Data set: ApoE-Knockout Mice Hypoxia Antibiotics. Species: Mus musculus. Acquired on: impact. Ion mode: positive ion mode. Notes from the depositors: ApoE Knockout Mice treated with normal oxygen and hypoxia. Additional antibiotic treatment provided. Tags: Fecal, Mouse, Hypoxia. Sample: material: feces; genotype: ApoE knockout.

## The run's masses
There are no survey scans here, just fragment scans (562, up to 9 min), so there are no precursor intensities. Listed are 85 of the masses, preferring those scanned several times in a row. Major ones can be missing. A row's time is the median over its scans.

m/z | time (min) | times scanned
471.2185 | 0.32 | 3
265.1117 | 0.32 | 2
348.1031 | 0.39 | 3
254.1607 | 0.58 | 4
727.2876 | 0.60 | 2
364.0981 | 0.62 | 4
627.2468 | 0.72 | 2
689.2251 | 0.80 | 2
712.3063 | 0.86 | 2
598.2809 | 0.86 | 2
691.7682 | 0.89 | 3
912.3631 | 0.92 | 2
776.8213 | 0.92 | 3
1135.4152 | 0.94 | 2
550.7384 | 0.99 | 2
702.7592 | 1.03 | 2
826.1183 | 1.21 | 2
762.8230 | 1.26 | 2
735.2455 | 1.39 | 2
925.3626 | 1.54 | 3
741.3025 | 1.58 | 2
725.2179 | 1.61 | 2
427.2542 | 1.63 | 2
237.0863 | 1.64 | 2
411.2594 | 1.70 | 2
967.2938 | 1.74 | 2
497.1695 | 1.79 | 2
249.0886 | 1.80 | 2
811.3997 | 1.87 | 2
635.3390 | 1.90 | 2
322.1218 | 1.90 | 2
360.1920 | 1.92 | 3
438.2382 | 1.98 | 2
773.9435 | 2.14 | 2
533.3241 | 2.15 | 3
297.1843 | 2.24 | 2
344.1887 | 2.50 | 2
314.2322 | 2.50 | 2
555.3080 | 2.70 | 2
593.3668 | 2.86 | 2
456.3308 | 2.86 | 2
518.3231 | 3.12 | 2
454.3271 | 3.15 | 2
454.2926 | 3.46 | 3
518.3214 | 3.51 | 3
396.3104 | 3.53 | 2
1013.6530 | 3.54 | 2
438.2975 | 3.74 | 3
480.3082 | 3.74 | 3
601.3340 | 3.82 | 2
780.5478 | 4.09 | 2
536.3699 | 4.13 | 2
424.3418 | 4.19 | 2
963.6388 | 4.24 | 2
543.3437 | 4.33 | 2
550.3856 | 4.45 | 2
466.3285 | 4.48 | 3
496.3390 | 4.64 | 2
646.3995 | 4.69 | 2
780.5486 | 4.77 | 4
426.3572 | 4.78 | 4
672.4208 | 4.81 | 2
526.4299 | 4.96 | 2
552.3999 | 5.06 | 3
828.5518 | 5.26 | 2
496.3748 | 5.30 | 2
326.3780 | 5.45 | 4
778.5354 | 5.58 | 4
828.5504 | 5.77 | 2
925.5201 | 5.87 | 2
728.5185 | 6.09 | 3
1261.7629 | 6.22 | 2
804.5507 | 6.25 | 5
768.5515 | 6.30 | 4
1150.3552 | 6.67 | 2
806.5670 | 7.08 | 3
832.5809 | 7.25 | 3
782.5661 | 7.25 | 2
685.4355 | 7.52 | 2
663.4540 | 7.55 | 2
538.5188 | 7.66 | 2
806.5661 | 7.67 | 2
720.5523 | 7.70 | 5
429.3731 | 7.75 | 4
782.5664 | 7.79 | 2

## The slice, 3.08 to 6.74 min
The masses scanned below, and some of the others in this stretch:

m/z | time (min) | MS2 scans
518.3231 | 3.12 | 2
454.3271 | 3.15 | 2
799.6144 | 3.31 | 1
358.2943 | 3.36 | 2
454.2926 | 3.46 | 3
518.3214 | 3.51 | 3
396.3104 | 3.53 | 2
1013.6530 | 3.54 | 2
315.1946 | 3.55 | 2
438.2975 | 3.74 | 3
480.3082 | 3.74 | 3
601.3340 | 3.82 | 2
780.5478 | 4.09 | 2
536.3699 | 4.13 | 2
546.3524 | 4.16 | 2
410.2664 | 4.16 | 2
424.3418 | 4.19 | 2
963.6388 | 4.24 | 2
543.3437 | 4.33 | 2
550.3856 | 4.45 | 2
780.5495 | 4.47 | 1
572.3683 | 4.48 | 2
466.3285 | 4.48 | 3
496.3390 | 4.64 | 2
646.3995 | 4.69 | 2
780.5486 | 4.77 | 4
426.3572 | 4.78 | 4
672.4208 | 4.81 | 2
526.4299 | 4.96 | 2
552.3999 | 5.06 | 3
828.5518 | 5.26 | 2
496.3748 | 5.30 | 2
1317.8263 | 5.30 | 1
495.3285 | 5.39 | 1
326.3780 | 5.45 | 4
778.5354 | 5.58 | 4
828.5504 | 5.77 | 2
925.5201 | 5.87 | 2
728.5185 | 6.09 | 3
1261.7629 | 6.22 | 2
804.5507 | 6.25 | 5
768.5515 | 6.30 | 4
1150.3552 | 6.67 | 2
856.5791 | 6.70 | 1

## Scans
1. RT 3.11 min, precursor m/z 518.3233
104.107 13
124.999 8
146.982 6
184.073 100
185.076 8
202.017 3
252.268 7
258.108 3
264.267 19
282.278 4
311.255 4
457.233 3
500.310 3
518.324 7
Probably LPC 18:3, C26H48NO7P, as [M+H]+. Confidence 0.70.
Assigned peaks: m/z 104.107 C5H14NO+; m/z 124.999 C2H6O4P+; m/z 184.073 C5H15NO4P+; m/z 252.268 C17H34N+; m/z 264.267 C18H34N+; m/z 518.324 C26H49NO7P+ (precursor)

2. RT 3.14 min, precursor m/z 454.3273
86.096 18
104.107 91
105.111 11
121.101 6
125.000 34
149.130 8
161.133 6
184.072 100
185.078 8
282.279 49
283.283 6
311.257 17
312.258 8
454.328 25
Probably LPC O-14:0, C22H48NO6P, as [M+H]+. Confidence 0.75.
Assigned peaks: m/z 86.096 C5H12N+; m/z 104.107 C5H14NO+; m/z 121.101 C9H13+; m/z 125.000 C2H6O4P+; m/z 184.072 C5H15NO4P+; m/z 282.279 C18H36NO+; m/z 311.257 C19H35O3+; m/z 454.328 C22H49NO6P+ (precursor)

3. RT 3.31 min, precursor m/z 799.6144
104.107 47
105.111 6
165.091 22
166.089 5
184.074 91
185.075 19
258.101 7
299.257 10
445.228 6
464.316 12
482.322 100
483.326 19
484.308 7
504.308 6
Small ions: 165.091 C10H13O2+, 104.107 C5H14NO+.

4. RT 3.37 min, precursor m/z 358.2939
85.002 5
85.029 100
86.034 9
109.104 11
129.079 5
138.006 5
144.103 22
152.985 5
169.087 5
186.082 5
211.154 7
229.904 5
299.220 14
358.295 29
Ion formula C20H40NO4+; adduct and structure open. A better scan would help confirm this.

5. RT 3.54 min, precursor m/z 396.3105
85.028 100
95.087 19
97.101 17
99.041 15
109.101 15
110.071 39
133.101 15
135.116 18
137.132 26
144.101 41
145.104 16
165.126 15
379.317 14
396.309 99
Ion formula probably C23H42NO4+. Confidence 0.80.
Assigned peaks: m/z 85.028 C4H5O2+; m/z 97.101 C7H13+; m/z 109.101 C8H13+; m/z 133.101 C10H13+; m/z 135.116 C10H15+; m/z 137.132 C10H17+; m/z 144.101 C7H14NO2+; m/z 165.126 C11H17O+; m/z 396.309 C23H42NO4+ (precursor)

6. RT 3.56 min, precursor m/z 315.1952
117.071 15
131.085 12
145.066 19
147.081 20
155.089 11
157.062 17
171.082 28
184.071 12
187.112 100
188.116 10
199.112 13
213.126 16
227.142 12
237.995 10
[M+H]+ of C20H26O3; probably CC(C)c1ccc2c(c1)C(=O)CC1C(C)(C(=O)O)CCCC21C or a near isomer.

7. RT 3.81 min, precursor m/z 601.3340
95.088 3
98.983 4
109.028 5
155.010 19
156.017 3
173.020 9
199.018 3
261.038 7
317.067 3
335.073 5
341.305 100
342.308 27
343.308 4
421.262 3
Probably LPI 18:0, C27H53O12P, as [M+H]+. Confidence 0.75.
Assigned peaks: m/z 109.028 C6H5O2+; m/z 155.010 C3H8O5P+; m/z 173.020 C3H10O6P+; m/z 261.038 C13H9O6+; m/z 335.073 C9H20O11P+; m/z 341.305 C21H41O3+

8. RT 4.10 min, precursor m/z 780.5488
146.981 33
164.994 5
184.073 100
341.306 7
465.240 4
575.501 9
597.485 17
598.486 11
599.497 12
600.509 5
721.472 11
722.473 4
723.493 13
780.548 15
Ion formula probably C42H80NNaO8P+. Confidence 0.62.
Assigned peaks: m/z 146.981 C2H5NaO4P+; m/z 341.306 C21H41O3+; m/z 575.501 C35H68NaO4+; m/z 723.493 C39H73NaO8P+ (C3H7N lost)

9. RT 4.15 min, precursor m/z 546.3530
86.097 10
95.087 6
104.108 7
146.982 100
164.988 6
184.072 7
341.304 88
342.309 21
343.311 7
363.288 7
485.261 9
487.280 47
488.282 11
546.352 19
C26H54NNaO7P+; most likely C26H54NO7P as [M+Na]+. No structure assigned. Confidence 0.95. Class: Glycerophospholipids.
Assigned peaks: m/z 86.097 C5H12N+; m/z 146.982 C2H5NaO4P+; m/z 341.304 C21H41O3+; m/z 363.288 C23H39O3+; m/z 487.280 C23H45NaO7P+ (C3H9N lost); m/z 546.352 C26H54NNaO7P+ (precursor)

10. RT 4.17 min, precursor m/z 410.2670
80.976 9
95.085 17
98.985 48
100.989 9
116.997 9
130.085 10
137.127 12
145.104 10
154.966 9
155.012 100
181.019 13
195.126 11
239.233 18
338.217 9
Ion formula C19H41NO6P+; adduct and structure open. A better scan would help confirm this.

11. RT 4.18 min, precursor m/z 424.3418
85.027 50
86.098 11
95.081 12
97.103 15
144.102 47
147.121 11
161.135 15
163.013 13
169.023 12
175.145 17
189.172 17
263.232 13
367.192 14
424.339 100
Small ions: 144.102 C7H14NO2+.

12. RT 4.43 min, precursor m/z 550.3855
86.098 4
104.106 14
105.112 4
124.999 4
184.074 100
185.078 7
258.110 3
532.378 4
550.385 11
[M+H]+ of LPC 20:1, C28H56NO7P (rule-based lipid annotation).
Assigned peaks: m/z 104.106 C5H14NO+; m/z 184.074 C5H15NO4P+; m/z 550.385 C28H57NO7P+ (precursor)

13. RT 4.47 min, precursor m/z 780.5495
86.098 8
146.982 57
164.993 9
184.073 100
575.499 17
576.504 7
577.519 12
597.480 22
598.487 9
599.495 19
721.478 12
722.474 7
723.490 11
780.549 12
Ion formula probably C42H80NNaO8P+. Confidence 0.62.
Assigned peaks: m/z 146.982 C2H5NaO4P+; m/z 164.993 C2H7NaO5P+; m/z 575.499 C35H68NaO4+; m/z 577.519 C37H69O4+; m/z 721.478 C39H71NaO8P+ (C3H9N lost); m/z 722.474 C38H70NNaO8P+ (C4H10 lost); m/z 780.549 C42H80NNaO8P+ (precursor)

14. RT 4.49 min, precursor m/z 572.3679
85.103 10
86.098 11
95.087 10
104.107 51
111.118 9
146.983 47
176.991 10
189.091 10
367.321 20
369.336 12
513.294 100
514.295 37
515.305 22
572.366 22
Appears at about the same time as scan 12, and the two masses fit one molecule, C28H56NO7P, as [M+H]+ there and [M+Na]+ here. A weak lead: LPC 20:1, C28H56NO7P, [M+Na]+. Confidence 0.66.
Assigned peaks: m/z 104.107 C5H14NO+; m/z 189.091 C12H13O2+; m/z 367.321 C23H43O3+; m/z 369.336 C23H45O3+; m/z 513.294 C25H47NaO7P+ (C3H9N lost); m/z 572.366 C28H56NNaO7P+ (precursor)

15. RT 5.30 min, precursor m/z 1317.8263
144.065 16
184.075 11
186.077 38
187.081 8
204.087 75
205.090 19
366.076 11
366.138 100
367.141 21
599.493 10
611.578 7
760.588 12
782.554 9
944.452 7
Ion formula probably C65H117N6O21+. Confidence 0.55.
Assigned peaks: m/z 144.065 C6H10NO3+; m/z 184.075 C12H10NO+; m/z 186.077 C9H8N5+; m/z 366.138 C12H22N4O9+•; m/z 944.452 C39H70N5O21+

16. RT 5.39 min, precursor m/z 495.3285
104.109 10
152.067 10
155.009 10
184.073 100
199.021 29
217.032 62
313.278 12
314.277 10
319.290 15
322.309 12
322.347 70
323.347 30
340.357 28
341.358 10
Unassigned.

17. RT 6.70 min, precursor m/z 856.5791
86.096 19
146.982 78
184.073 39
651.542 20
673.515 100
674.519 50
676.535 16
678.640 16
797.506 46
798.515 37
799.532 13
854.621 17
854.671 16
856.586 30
A weak lead: PC 40:6, C48H84NO8P, [M+Na]+. This ion alone may not settle the call. Confidence 0.67.
Assigned peaks: m/z 86.096 C5H12N+; m/z 146.982 C2H5NaO4P+; m/z 797.506 C45H75NaO8P+ (C3H9N lost); m/z 798.515 C45H76NaO8P+•; m/z 856.586 C48H84NNaO8P+ (precursor)

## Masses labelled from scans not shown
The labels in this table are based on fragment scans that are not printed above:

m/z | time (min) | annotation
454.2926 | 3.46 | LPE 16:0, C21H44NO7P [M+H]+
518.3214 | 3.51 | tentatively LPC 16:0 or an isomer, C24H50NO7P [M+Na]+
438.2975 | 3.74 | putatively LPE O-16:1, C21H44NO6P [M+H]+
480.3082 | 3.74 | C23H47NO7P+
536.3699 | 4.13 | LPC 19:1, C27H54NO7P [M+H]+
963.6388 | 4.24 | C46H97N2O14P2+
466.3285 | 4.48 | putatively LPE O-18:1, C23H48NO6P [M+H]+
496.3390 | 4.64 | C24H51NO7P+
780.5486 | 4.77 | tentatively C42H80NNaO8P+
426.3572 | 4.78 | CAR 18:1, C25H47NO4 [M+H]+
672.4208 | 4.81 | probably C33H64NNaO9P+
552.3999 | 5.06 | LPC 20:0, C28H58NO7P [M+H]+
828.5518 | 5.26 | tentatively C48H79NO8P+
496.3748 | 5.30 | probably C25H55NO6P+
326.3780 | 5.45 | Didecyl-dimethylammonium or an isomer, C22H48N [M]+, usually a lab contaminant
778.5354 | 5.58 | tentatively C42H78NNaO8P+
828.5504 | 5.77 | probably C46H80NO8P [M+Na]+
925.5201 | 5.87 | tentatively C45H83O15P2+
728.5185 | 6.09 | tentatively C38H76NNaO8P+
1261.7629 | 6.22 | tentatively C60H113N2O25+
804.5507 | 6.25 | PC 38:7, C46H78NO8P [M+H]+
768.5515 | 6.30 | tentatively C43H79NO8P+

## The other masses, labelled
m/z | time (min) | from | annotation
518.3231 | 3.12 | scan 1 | likely LPC 18:3, C26H48NO7P [M+H]+
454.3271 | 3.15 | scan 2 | likely LPC O-14:0, C22H48NO6P [M+H]+
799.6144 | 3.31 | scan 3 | unknown
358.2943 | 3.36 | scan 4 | probably C20H40NO4+
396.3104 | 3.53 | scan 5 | tentatively C23H42NO4+
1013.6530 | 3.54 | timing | probably [2M+Na]+ of the molecule that gives 518.3214 (tentatively LPC 16:0 or an isomer)
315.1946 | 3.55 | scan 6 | likely CC(C)c1ccc2c(c1)C(=O)CC1C(C)(C(=O)O)CCCC21C or an isomer, C20H26O3 [M+H]+
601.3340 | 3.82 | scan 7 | likely LPI 18:0, C27H53O12P [M+H]+
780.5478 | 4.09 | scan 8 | tentatively C42H80NNaO8P+
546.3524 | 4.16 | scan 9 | probably C26H54NO7P [M+Na]+
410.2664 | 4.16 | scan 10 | probably C19H41NO6P+
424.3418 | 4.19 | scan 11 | unknown
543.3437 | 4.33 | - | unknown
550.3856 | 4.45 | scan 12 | LPC 20:1, C28H56NO7P [M+H]+
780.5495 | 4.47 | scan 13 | tentatively C42H80NNaO8P+
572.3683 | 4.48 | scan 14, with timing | probably [M+Na]+ of the molecule that gives 550.3856 (LPC 20:1)
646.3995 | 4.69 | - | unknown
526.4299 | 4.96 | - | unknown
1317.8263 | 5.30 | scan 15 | tentatively C65H117N6O21+
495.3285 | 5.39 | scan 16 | unknown
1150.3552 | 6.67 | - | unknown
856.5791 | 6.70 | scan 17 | tentatively PC 40:6, C48H84NO8P [M+Na]+

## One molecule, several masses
- At 3.51 min, 2 masses probably come from one molecule, tentatively LPC 16:0 or an isomer (C24H50NO7P): 518.3214 [M+Na]+ and 1013.6530 [2M+Na]+.
- At 4.45 min, 2 masses probably come from one molecule, LPC 20:1 (C28H56NO7P): 550.3856 [M+H]+ and 572.3683 [M+Na]+.